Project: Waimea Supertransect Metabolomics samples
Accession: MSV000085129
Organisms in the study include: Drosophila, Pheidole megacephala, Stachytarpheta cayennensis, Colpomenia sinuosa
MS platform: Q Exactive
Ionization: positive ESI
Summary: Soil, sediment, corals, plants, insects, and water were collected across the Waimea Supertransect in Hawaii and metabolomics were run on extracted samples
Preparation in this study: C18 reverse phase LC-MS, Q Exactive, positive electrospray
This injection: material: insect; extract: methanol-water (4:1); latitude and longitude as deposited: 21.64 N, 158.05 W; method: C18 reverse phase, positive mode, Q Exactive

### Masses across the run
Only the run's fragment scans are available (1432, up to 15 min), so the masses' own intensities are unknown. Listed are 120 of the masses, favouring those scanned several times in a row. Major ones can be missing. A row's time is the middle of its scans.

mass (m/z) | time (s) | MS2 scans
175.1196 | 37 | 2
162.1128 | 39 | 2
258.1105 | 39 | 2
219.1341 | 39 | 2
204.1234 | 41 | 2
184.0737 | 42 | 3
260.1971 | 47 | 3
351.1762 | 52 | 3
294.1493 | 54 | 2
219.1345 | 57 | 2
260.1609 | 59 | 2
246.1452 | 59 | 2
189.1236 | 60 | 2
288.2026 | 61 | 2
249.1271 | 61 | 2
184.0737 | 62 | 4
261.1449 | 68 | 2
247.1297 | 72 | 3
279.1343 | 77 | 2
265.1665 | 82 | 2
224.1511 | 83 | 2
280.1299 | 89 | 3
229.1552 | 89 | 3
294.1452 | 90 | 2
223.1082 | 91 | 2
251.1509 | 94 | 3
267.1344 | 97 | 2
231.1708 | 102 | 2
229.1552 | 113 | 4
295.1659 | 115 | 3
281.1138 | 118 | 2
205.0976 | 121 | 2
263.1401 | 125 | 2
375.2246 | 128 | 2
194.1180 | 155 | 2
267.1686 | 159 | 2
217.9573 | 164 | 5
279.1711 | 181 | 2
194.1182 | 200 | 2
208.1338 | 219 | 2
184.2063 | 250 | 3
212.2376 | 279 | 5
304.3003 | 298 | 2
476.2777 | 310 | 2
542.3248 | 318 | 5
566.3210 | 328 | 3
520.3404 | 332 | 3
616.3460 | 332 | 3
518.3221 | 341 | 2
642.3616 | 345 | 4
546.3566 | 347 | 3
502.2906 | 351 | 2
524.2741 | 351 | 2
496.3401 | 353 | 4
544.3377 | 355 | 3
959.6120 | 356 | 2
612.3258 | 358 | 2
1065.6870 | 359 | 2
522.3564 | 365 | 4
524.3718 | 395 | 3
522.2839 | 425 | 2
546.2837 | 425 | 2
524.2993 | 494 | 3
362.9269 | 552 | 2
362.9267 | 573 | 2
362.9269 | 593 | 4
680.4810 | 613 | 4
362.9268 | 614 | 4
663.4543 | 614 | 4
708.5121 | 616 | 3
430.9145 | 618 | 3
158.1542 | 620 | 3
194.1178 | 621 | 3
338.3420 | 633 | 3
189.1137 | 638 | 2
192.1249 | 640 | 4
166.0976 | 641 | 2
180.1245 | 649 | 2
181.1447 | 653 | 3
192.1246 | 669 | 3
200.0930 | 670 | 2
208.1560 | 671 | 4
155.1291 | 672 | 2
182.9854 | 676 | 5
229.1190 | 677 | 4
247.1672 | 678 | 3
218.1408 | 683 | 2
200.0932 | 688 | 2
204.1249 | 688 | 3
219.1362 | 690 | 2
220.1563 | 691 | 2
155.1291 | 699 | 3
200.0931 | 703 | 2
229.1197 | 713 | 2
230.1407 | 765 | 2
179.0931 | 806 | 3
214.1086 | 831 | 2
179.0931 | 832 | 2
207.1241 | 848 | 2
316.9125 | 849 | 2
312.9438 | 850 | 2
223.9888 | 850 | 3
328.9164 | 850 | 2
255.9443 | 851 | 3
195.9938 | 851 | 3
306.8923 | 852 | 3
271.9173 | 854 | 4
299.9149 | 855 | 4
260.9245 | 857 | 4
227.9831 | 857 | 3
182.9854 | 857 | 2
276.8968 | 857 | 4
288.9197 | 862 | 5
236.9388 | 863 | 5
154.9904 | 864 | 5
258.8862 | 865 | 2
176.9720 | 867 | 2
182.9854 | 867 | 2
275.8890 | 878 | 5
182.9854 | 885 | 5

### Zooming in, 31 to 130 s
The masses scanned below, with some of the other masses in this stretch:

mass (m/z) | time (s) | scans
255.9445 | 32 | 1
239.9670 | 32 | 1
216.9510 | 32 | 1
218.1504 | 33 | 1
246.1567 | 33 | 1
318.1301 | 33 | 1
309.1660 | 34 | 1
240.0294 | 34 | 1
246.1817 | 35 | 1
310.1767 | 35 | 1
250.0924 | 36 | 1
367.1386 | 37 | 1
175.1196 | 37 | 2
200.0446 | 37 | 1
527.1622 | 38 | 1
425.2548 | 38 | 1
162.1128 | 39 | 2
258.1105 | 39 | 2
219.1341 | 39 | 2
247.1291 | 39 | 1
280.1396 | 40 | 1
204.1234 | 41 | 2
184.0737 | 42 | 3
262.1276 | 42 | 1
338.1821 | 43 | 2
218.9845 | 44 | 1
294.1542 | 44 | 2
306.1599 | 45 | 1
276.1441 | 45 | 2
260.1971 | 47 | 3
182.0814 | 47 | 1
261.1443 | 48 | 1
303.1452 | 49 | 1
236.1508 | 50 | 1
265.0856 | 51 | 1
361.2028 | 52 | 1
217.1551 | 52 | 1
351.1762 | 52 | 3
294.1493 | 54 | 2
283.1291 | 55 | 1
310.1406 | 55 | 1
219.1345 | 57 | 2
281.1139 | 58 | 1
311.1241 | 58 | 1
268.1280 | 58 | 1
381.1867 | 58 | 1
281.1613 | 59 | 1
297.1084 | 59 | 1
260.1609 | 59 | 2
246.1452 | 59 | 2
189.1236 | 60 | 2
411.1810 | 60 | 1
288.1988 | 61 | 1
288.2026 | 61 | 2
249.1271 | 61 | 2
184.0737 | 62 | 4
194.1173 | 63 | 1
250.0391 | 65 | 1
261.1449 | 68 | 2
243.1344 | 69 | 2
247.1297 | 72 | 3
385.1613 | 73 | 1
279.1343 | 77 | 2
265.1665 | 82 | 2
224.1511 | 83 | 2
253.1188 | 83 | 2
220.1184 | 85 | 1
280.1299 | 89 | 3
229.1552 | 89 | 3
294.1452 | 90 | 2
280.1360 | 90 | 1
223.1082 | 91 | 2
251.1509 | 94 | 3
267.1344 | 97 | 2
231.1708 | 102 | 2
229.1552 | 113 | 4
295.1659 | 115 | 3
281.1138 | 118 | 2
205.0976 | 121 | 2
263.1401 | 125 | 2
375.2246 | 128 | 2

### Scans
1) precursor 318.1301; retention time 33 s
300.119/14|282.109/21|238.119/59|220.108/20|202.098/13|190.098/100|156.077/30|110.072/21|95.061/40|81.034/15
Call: C12H20N3O7+; most likely C12H19N3O7 as [M+H]+. No structure assigned. (p = 0.99). Likely class: Carboxylic acids and derivatives.
Candidates for C12H19N3O7 [M+H]+, with the chance of each: <small>D</small>-Fructose-<small>L</small>-histidine, O=C(O)C(Cc1cnc[nH]1)NCC(=O)C(O)C(O)C(O)CO (20%); N-(1-Deoxy-1-fructosyl)histidine, O=C(O)C(Cc1c[nH]cn1)NCC1(O)OC(CO)C(O)C1O (12%); O=C(O)C(Cc1cnc[nH]1)NCC1(O)OCC(O)C(O)C1O (5%); none of these (63%)
Annotated peaks: 81.034 C5H5O+; 95.061 C5H7N2+; 110.072 C5H8N3+; 156.077 C6H10N3O2+; 190.098 C10H12N3O+; 202.098 C11H12N3O+; 220.108 C11H14N3O2+; 238.119 C11H16N3O3+ (CH4O4 lost)

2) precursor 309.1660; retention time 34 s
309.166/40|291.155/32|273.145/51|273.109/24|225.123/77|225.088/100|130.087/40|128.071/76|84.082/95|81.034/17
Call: Likely fructosyl-lysine, NC(CCCCNCC(=O)C(O)C(O)C(O)CO)C(=O)O (C12H24N2O7, [M+H]+). (p = 0.79). Likely class: Carboxylic acids and derivatives.
Candidates for C12H24N2O7 [M+H]+, with the chance of each: fructosyl-lysine, NC(CCCCNCC(=O)C(O)C(O)C(O)CO)C(=O)O (79%); none of these (21%)
Annotated peaks: 81.034 C5H5O+; 84.082 C5H10N+; 128.071 C6H10NO2+; 130.087 C6H12NO2+; 225.088 C10H13N2O4+; 273.145 C12H21N2O5+ (2 H2O lost); 309.166 C12H25N2O7+ (precursor)

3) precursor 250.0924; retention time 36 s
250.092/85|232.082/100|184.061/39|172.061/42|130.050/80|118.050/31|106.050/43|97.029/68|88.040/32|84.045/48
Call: Ion formula C9H16NO7+; adduct and structure open. (p = 1.00).
Candidates for C9H17NO8 [M+H-H2O]+, with the chance of each: N-(1-Deoxy-1-fructosyl)serine, O=C(O)C(CO)NCC1(O)OC(CO)C(O)C1O (6%); O=C(O)C(CO)NCC(=O)C(O)C(O)C(O)CO (5%); O=C(O)C(CO)NCC1(O)OCC(O)C(O)C1O (5%); O=CC(NC(CO)C(=O)O)C(O)C(O)C(O)CO (in silico) (3%); none of these (81%)
Annotated peaks: 84.045 C4H6NO+; 88.040 C3H6NO2+; 97.029 C5H5O2+; 106.050 C3H8NO3+; 118.050 C4H8NO3+; 130.050 C5H8NO3+; 172.061 C7H10NO4+ (C2H6O3 lost); 184.061 C8H10NO4+; 250.092 C9H16NO7+ (precursor)

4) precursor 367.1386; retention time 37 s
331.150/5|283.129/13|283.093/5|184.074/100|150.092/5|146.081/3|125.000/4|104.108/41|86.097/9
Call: Possibly a dimer of the ion at 184.074. Fragments with one fitting formula: 104.108 C5H14NO+, 86.097 C5H12N+. Possible markers: 104.108 (choline). No confident formula. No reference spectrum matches.

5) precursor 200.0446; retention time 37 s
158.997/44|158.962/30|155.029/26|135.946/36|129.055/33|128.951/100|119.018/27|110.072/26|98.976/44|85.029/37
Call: No confident formula. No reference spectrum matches.

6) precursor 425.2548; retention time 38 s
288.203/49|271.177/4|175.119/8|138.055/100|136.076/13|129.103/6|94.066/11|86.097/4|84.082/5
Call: Fragments with one fitting formula: 129.103 C6H13N2O+, 94.066 C6H8N+. No confident formula. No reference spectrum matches.

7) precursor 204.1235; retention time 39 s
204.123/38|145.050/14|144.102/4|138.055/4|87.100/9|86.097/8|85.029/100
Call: Best structure, with high confidence: Acetylcarnitine, CC(=O)OC(CC(=O)O)C[N+](C)(C)C (C9H18NO4, [M]+). (p = 0.96).
Candidates for C9H18NO4 [M]+, with the chance of each: Acetylcarnitine, CC(=O)OC(CC(=O)O)C[N+](C)(C)C (96%); none of these (4%)
Annotated peaks: 85.029 C4H5O2+ acylcarnitine marker; 86.097 C5H12N+; 145.050 C6H9O4+ (C3H9N lost); 204.123 C9H18NO4+ (precursor)

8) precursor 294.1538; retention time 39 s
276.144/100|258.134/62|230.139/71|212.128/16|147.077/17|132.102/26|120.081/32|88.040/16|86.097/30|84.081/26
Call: C12H24NO7+; most likely C12H23NO7 as [M+H]+. No structure assigned. (p = 0.92). Likely class: Carboxylic acids and derivatives.
Candidates for C12H23NO7 [M+H]+, with the chance of each: CC(C)CC(NC(C=O)C(O)C(O)C(O)CO)C(=O)O (7%); CC(C)CC(NCC(=O)C(O)C(O)C(O)CO)C(=O)O (6%); none of these (87%)
Annotated peaks: 84.081 C5H10N+; 86.097 C5H12N+; 88.040 C3H6NO2+; 120.081 C8H10N+; 132.102 C6H14NO2+; 212.128 C11H18NO3+; 230.139 C11H20NO4+ (CH2O2 + H2O lost)

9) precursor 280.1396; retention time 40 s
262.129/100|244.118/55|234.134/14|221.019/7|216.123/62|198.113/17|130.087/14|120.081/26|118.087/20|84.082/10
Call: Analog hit: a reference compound | CC(C)CC(NC(C=O)C(O)C(O)C(O)CO)C(=O)O | [M+H]+ | delta -14.0157 | -CH2. So [M+H]+ of C11H21NO7. Treat the relationship as a lead only.
Annotated peaks: 118.087 C5H12NO2+; 198.113 C10H16NO3+; 216.123 C10H18NO4+ (CH2O2 + H2O lost); 234.134 C10H20NO5+ (CH2O2 lost); 244.118 C11H18NO5+ (2 H2O lost); 262.129 C11H20NO6+ (H2O lost)

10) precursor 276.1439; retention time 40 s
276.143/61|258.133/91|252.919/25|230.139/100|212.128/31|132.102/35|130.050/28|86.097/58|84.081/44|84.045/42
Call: Appears at about the same time as scan 8, and together they fit one molecule, C12H23NO7, as [M+H]+ there and [M+H-H2O]+ here. From this scan alone: Losses from the precursor: CH2O2 to 230.139, CH2O2 + H2O to 212.128. Fragments with one fitting formula: 130.050 C5H8NO3+, 86.097 C5H12N+, 84.081 C5H10N+, 84.045 C4H6NO+. Possible markers: 86.097 (leucine or isoleucine immonium), 84.081 (lysine or pipecolate immonium), 84.045 (glutamate or glutamine fragment). No confident formula. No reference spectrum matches.

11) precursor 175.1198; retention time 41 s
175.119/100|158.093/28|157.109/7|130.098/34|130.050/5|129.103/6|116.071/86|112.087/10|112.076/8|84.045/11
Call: Ion formula C6H15N4O2+; adduct and structure open. (p = 1.00).
Annotated peaks: 84.045 C4H6NO+ (C2H9N3O lost); 112.087 C5H10N3+ (CH5NO2 lost); 116.071 C5H10NO2+ (CH5N3 lost); 130.098 C5H12N3O+ (CH3NO lost); 157.109 C6H13N4O+ (H2O lost); 158.093 C6H12N3O2+ (NH3 lost); 175.119 C6H15N4O2+ (precursor)

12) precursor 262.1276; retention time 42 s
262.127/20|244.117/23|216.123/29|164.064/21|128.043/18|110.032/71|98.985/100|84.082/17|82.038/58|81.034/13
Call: Tentative composition C11H20NO6+. This scan alone may not settle the call. Some main peaks are unassigned, so the spectrum may be mixed.

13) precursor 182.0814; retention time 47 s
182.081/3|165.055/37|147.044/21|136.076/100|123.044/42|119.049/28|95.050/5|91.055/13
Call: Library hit: Tyrosine; C9H11NO3; [M+H]+; NC(Cc1ccc(O)cc1)C(=O)O. (Organic acids and derivatives / Carboxylic acids and derivatives).
Annotated peaks: 91.055 C7H7+ (C2H5NO3 lost); 95.050 C6H7O+ (C3H5NO2 lost); 119.049 C8H7O+ (CH5NO2 lost); 123.044 C7H7O2+ (C2H5NO lost); 136.076 C8H10NO+ (CH2O2 lost); 147.044 C9H7O2+ (H2O + NH3 lost); 165.055 C9H9O3+ (NH3 lost); 182.081 C9H12NO3+ (precursor)

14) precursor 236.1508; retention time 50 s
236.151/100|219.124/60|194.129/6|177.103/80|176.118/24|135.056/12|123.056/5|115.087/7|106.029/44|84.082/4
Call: Tentative composition C11H18N5O+. (p = 0.62).
Candidates for C11H17N5O [M+H]+, with the chance of each: N-[4-(diaminomethylideneamino)butyl]pyridine-4-carboxamide, NC(N)=NCCCCNC(=O)c1ccncc1 (9%); N-[4-(diaminomethylideneamino)butyl]pyridine-3-carboxamide, NC(N)=NCCCCNC(=O)c1cccnc1 (7%); none of these (84%)
Annotated peaks: 84.082 C5H10N+; 106.029 C6H4NO+; 115.087 C5H11N2O+; 123.056 C6H7N2O+; 135.056 C7H7N2O+; 176.118 C10H14N3+ (CH4N2O lost); 177.103 C10H13N2O+ (CH5N3 lost); 219.124 C11H15N4O+ (NH3 lost); 236.151 C11H18N5O+ (precursor)

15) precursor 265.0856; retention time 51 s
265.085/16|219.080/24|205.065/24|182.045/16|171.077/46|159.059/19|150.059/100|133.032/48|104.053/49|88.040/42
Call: Tentatively Asp-Met, CSCCC(NC(=O)C(N)CC(=O)O)C(=O)O or a related isomer (C9H16N2O5S, [M+H]+). (p = 0.63). Likely class: Carboxylic acids and derivatives.
Annotated peaks: 88.040 C3H6NO2+; 104.053 C4H10NS+; 133.032 C5H9O2S+; 150.059 C5H12NO2S+; 159.059 C6H11N2OS+; 171.077 C7H11N2O3+ (C2H6O2S lost); 182.045 C8H8NO4+; 205.065 C7H13N2O3S+ (C2H4O2 lost); 265.085 C9H17N2O5S+ (precursor)

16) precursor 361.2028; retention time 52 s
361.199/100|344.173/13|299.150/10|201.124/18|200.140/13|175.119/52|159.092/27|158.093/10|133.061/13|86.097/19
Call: Fragments with one fitting formula: 159.092 C10H11N2+, 158.093 C6H12N3O2+, 86.097 C5H12N+. Possible markers: 159.092 (tryptophan immonium), 86.097 (leucine or isoleucine immonium). No confident formula. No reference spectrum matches.

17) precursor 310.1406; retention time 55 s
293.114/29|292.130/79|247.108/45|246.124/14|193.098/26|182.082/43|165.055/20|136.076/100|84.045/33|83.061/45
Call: Likely Gln-Tyr, NC(=O)CCC(N)C(=O)NC(Cc1ccc(O)cc1)C(=O)O or a close isomer (C14H19N3O5, [M+H]+). (p = 0.71). Likely class: Carboxylic acids and derivatives.
Annotated peaks: 83.061 C4H7N2+; 84.045 C4H6NO+; 136.076 C8H10NO+; 165.055 C9H9O3+; 182.082 C9H12NO3+; 193.098 C10H13N2O2+; 247.108 C13H15N2O3+ (CH5NO2 lost); 292.130 C14H18N3O4+ (H2O lost); 293.114 C14H17N2O5+ (NH3 lost)

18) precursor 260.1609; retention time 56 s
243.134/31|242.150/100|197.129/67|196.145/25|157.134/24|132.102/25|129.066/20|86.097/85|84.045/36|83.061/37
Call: C11H22N3O4+; most likely C11H21N3O4 as [M+H]+. No structure assigned. (p = 0.99). Likely class: Carboxylic acids and derivatives.
Candidates for C11H21N3O4 [M+H]+, with the chance of each: Gln-Ile, CCC(C)C(NC(=O)C(N)CCC(N)=O)C(=O)O (10%); Gln-Leu, CC(C)CC(NC(=O)C(N)CCC(N)=O)C(=O)O (6%); none of these (84%)
Annotated peaks: 83.061 C4H7N2+; 84.045 C4H6NO+; 86.097 C5H12N+; 129.066 C5H9N2O2+; 132.102 C6H14NO2+; 157.134 C8H17N2O+; 196.145 C10H18N3O+ (CH2O2 + H2O lost); 197.129 C10H17N2O2+ (CH5NO2 lost); 242.150 C11H20N3O3+ (H2O lost); 243.134 C11H19N2O4+ (NH3 lost)

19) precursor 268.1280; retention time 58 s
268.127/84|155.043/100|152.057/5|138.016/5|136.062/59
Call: C10H19N3NaO4+; most likely C10H19N3O4 as [M+Na]+. No structure assigned. (p = 0.89). Likely class: Carboxylic acids and derivatives.
Candidates for C10H19N3O4 [M+Na]+, with the chance of each: Ile-Asn, CCC(C)C(N)C(=O)NC(CC(N)=O)C(=O)O (9%); leucylasparagine, CC(C)CC(N)C(=O)NC(CC(N)=O)C(=O)O (5%); none of these (86%)
Annotated peaks: 136.062 C4H10NO4+; 138.016 C4H5NNaO3+; 155.043 C4H8N2NaO3+; 268.127 C10H19N3NaO4+ (precursor)

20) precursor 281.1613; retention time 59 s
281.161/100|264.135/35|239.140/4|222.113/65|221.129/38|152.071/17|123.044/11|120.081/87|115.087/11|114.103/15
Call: Tentative composition C13H21N4O3+. (p = 0.66).
Annotated peaks: 114.103 C5H12N3+; 115.087 C5H11N2O+; 120.081 C8H10N+; 123.044 C7H7O2+; 152.071 C8H10NO2+; 221.129 C12H17N2O2+ (CH4N2O lost); 222.113 C12H16NO3+ (CH5N3 lost); 239.140 C12H19N2O3+ (CH2N2 lost); 264.135 C13H18N3O3+ (NH3 lost); 281.161 C13H21N4O3+ (precursor)

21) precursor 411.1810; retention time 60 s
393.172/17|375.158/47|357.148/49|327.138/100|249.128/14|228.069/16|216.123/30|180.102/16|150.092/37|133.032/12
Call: C16H31N2O8S+; most likely C16H30N2O8S as [M+H]+. No structure assigned. (p = 0.87).
Candidates for C16H30N2O8S [M+H]+, with the chance of each: CSCCC(NC(=O)C(NCC(=O)C(O)C(O)C(O)CO)C(C)C)C(=O)O (in silico) (9%); CSCCC(NC(=O)C(NCC1(O)OCC(O)C(O)C1O)C(C)C)C(=O)O (in silico) (4%); none of these (87%)
Annotated peaks: 133.032 C5H9O2S+; 150.092 C9H12NO+; 180.102 C10H14NO2+; 249.128 C10H21N2O3S+; 393.172 C16H29N2O7S+ (H2O lost)

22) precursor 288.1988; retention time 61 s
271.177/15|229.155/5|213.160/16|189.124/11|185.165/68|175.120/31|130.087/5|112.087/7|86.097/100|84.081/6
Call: Fragments with one fitting formula: 86.097 C5H12N+, 84.081 C5H10N+. Possible markers: 86.097 (leucine or isoleucine immonium). No confident formula. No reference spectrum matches.

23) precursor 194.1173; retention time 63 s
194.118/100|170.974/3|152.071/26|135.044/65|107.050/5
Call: Ion formula C11H16NO2+; adduct and structure open. (p = 1.00).
Candidates, with the chance of each: isoproterenol, CC(C)NCC(O)c1ccc(O)c(O)c1 as [M+H-H2O]+ (14%); 2-phenyl-2-(propan-2-ylamino)acetic acid, CC(C)NC(C(=O)O)c1ccccc1 as [M+H]+ (6%); (4-carboxyphenyl)methyl-trimethylazanium, C[N+](C)(C)Cc1ccc(C(=O)O)cc1 as [M]+ (5%); 2-phenyl-2-(propylamino)acetic acid, CCCNC(C(=O)O)c1ccccc1 as [M+H]+ (4%); none of these (71%)
Annotated peaks: 107.050 C7H7O+ (C4H9NO lost); 135.044 C8H7O2+ (C3H9N lost); 152.071 C8H10NO2+ (C3H6 lost); 194.118 C11H16NO2+ (precursor)

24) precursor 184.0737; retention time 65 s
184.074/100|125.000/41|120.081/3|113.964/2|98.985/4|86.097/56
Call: Best structure, with high confidence: Phosphocholine, C[N+](C)(C)CCOP(=O)([O-])O (C5H15NO4P, [M]+). (p = 0.95).
Candidates for C5H14NO4P [M]+, with the chance of each: Phosphocholine, C[N+](C)(C)CCOP(=O)([O-])O (95%); none of these (5%)
Annotated peaks: 86.097 C5H12N+ (H3PO4 lost); 98.985 H4O4P+ (C5H11N lost); 125.000 C2H6O4P+ (C3H9N lost); 184.074 C5H15NO4P+ (precursor)

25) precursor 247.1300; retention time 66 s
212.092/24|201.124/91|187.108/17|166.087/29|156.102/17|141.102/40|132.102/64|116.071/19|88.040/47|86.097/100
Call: Formula C10H18N2O5, ion [M+H]+. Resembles aspartylleucine (CC(C)CC(NC(=O)C(N)CC(=O)O)C(=O)O) but not peak for peak; possibly an isomer. (Carboxylic acids and derivatives).
Annotated peaks: 86.097 C5H12N+; 88.040 C3H6NO2+; 116.071 C5H10NO2+; 132.102 C6H14NO2+; 141.102 C7H13N2O+; 156.102 C8H14NO2+ (C2H5NO3 lost); 166.087 C9H12NO2+; 187.108 C8H15N2O3+ (C2H4O2 lost); 201.124 C9H17N2O3+ (CH2O2 lost); 212.092 C10H14NO4+ (H2O + NH3 lost)

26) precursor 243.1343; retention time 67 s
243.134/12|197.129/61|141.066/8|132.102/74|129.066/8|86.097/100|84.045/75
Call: Ion formula C11H19N2O4+; adduct and structure open. (p = 1.00). Likely class: Carboxylic acids and derivatives.
Annotated peaks: 84.045 C4H6NO+; 86.097 C5H12N+; 129.066 C5H9N2O2+; 132.102 C6H14NO2+; 141.066 C6H9N2O2+; 197.129 C10H17N2O2+ (CH2O2 lost); 243.134 C11H19N2O4+ (precursor)

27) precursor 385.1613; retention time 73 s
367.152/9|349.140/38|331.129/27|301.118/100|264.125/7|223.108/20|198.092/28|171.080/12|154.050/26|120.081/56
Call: C17H25N2O8+; most likely C17H24N2O8 as [M+H]+. No structure assigned. (p = 0.98). Likely class: Carboxylic acids and derivatives.
Candidates for C17H24N2O8 [M+H]+, with the chance of each: O=C(O)CNC(=O)C(Cc1ccccc1)NCC(=O)C(O)C(O)C(O)CO (in silico) (9%); O=C(O)CNC(=O)C(Cc1ccccc1)NCC1(O)OC(CO)C(O)C1O (in silico) (6%); none of these (85%)
Annotated peaks: 120.081 C8H10N+; 154.050 C7H8NO3+; 171.080 C12H11O+; 198.092 C13H12NO+; 223.108 C11H15N2O3+; 264.125 C14H18NO4+; 331.129 C14H21NO8+•; 367.152 C17H23N2O7+ (H2O lost)

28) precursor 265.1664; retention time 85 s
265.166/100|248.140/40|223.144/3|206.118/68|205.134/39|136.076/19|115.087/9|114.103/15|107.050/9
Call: C13H21N4O2+; most likely C13H20N4O2 as [M+H]+. No structure assigned. (p = 0.94). Likely class: Benzene and substituted derivatives.
Candidates for C13H20N4O2 [M+H]+, with the chance of each: NC(N)=NCCCCNC(=O)Cc1ccc(O)cc1 (14%); none of these (86%)
Annotated peaks: 107.050 C7H7O+; 114.103 C5H12N3+; 115.087 C5H11N2O+; 136.076 C8H10NO+; 205.134 C12H17N2O+ (CH4N2O lost); 206.118 C12H16NO2+ (CH5N3 lost); 248.140 C13H18N3O2+ (NH3 lost); 265.166 C13H21N4O2+ (precursor)

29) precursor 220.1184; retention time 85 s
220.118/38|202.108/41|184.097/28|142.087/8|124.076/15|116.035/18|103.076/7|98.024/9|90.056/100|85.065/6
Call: pantothenic acid, C9H17NO5, [M+H]+, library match (level 2). SMILES CC(C)(CO)C(O)C(=O)NCCC(=O)O. Class: Organic oxygen compounds > Organooxygen compounds.
Annotated peaks: 85.065 C5H9O+; 90.056 C3H8NO2+; 98.024 C4H4NO2+; 103.076 C5H11O2+; 116.035 C4H6NO3+; 124.076 C7H10NO+; 142.087 C7H12NO2+ (C2H6O3 lost); 184.097 C9H14NO3+ (2 H2O lost); 202.108 C9H16NO4+ (H2O lost); 220.118 C9H18NO5+ (precursor)

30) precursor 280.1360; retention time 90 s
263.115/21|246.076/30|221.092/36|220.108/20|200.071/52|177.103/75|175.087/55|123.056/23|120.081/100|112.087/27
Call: Fragments with one fitting formula: 120.081 C8H10N+. Possible markers: 120.081 (phenylalanine immonium). No confident formula. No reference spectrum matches.

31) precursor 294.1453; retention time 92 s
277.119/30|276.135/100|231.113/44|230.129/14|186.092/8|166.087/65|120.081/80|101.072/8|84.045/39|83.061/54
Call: Tentatively Gln-Phe, NC(=O)CCC(N)C(=O)NC(Cc1ccccc1)C(=O)O or a related isomer (C14H19N3O4, [M+H]+). (p = 0.69). Likely class: Carboxylic acids and derivatives.
Annotated peaks: 83.061 C4H7N2+; 84.045 C4H6NO+; 101.072 C4H9N2O+; 120.081 C8H10N+; 166.087 C9H12NO2+; 186.092 C12H12NO+; 230.129 C13H16N3O+ (CH2O2 + H2O lost); 231.113 C13H15N2O2+ (CH5NO2 lost); 276.135 C14H18N3O3+ (H2O lost); 277.119 C14H17N2O4+ (NH3 lost)

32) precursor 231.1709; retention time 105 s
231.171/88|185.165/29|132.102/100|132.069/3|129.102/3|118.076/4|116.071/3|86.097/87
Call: Ion formula C11H23N2O3+; adduct and structure open. (p = 1.00). Likely class: Carboxylic acids and derivatives.
Annotated peaks: 86.097 C5H12N+; 132.102 C6H14NO2+ (C5H9NO lost); 185.165 C10H21N2O+ (CH2O2 lost); 231.171 C11H23N2O3+ (precursor)

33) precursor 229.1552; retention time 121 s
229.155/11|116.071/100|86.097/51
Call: Tentatively H-Ile-Pro-OH, CCC(C)C(N)C(=O)N1CCCC1C(=O)O or a related isomer (C11H20N2O3, [M+H]+). (p = 0.64). Likely class: Carboxylic acids and derivatives.
Candidates for C11H20N2O3 [M+H]+, with the chance of each: H-Ile-Pro-OH, CCC(C)C(N)C(=O)N1CCCC1C(=O)O (35%); Leucylproline, CC(C)CC(N)C(=O)N1CCCC1C(=O)O (15%); none of these (50%)
Annotated peaks: 86.097 C5H12N+; 116.071 C5H10NO2+; 229.155 C11H21N2O3+ (precursor)

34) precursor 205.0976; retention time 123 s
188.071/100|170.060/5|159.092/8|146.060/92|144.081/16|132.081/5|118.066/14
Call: C11H12N2O2, seen as [M+H]+. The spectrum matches Tryptophan, O=C(O)C(N)Cc1c[nH]c2ccccc12 (MSI level 2). Ambiguous: O=C(O)CNCc1c[nH]c2ccccc12 fits too. Compound class: Indoles and derivatives.
Annotated peaks: 118.066 C8H8N+ (C3H5NO2 lost); 132.081 C9H10N+ (C2H3NO2 lost); 144.081 C10H10N+ (CH3NO2 lost); 146.060 C9H8NO+ (C2H5NO lost); 159.092 C10H11N2+ (CH2O2 lost); 170.060 C11H8NO+ (H2O + NH3 lost); 188.071 C11H10NO2+ (NH3 lost)

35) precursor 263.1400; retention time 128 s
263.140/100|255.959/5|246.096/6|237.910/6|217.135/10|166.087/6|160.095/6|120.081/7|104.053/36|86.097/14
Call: Tentative composition C14H19N2O3+. This scan alone may not settle the call.

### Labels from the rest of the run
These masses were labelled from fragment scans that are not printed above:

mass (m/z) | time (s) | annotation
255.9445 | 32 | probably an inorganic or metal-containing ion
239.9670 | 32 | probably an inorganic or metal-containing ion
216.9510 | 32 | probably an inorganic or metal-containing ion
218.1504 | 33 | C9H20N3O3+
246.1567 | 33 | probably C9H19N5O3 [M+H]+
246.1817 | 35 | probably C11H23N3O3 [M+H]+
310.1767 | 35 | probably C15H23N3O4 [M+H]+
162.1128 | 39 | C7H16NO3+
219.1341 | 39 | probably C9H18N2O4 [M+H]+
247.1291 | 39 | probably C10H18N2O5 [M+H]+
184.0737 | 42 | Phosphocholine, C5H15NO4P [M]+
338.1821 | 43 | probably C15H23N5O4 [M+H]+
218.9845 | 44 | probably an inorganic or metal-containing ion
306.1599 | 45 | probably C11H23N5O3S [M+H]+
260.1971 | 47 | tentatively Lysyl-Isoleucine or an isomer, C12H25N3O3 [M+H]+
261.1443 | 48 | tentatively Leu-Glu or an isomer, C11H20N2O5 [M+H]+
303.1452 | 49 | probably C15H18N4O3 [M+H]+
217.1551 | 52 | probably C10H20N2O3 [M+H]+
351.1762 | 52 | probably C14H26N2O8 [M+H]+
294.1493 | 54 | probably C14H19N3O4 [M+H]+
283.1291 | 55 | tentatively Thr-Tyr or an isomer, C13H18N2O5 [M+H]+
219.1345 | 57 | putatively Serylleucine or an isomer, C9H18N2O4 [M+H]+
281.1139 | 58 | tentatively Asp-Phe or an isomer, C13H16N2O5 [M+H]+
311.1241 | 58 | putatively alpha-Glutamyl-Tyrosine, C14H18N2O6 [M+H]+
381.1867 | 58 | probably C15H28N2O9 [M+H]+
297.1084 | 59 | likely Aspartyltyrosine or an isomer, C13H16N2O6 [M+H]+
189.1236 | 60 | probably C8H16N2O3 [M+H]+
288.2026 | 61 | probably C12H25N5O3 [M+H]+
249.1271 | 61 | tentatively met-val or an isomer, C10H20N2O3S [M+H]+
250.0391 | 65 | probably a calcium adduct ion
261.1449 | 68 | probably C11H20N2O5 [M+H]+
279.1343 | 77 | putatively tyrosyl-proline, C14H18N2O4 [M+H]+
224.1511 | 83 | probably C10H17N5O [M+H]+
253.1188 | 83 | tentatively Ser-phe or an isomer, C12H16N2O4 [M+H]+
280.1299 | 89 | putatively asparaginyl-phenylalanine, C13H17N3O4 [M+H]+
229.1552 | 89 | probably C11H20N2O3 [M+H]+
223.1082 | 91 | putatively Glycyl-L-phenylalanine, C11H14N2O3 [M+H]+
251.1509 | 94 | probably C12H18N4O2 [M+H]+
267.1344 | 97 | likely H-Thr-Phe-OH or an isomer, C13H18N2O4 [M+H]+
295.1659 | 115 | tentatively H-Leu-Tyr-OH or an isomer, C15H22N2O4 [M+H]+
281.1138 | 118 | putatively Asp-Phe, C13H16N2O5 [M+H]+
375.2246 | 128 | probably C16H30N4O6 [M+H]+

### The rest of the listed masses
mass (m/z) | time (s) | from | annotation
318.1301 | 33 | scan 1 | probably C12H19N3O7 [M+H]+
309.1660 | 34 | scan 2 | likely fructosyl-lysine, C12H24N2O7 [M+H]+
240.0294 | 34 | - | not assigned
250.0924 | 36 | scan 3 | C9H16NO7+
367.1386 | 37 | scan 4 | not assigned
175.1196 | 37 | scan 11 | C6H15N4O2+
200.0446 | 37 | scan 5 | not assigned
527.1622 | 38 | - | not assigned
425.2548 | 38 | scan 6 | not assigned
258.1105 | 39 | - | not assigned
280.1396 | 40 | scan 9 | probably C11H21NO7 [M+H]+
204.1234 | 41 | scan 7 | Acetylcarnitine, C9H18NO4 [M]+
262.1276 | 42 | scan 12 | tentatively C11H20NO6+ (the spectrum may be mixed)
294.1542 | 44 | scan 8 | probably C12H23NO7 [M+H]+
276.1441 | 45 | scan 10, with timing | probably [M+H-H2O]+ of the molecule that gives 294.1542 (C12H23NO7)
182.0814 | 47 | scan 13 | putatively Tyrosine, C9H11NO3 [M+H]+
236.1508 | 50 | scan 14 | tentatively C11H18N5O+
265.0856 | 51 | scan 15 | tentatively Asp-Met or an isomer, C9H16N2O5S [M+H]+
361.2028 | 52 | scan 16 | not assigned
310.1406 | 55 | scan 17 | likely Gln-Tyr or an isomer, C14H19N3O5 [M+H]+
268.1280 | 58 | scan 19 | probably C10H19N3O4 [M+Na]+
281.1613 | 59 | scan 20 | tentatively C13H21N4O3+
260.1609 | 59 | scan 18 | probably C11H21N3O4 [M+H]+
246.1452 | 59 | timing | probably [M+H]+ of the molecule that gives 268.1280 (C10H19N3O4)
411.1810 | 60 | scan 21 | probably C16H30N2O8S [M+H]+
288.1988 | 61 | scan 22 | not assigned
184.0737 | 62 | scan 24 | Phosphocholine, C5H15NO4P [M]+
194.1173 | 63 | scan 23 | C11H16NO2+
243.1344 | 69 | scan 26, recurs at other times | C11H19N2O4+ (perhaps background, or a peak's tail)
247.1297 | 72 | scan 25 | tentatively aspartylleucine or an isomer, C10H18N2O5 [M+H]+
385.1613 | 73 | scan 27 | probably C17H24N2O8 [M+H]+
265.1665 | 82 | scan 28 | probably C13H20N4O2 [M+H]+
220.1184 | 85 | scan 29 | putatively pantothenic acid, C9H17NO5 [M+H]+
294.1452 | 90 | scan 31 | tentatively Gln-Phe or an isomer, C14H19N3O4 [M+H]+
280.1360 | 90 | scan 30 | not assigned
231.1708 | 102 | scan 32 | C11H23N2O3+
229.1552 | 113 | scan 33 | tentatively H-Ile-Pro-OH or an isomer, C11H20N2O3 [M+H]+
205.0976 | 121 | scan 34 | putatively Tryptophan or an isomer, C11H12N2O2 [M+H]+
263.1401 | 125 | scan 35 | tentatively C14H19N2O3+

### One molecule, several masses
- At 44 s, 2 masses probably come from one molecule, C12H23NO7: 294.1542 [M+H]+ and 276.1441 [M+H-H2O]+.
- At 58 s, 2 masses probably come from one molecule, C10H19N3O4: 268.1280 [M+Na]+ and 246.1452 [M+H]+.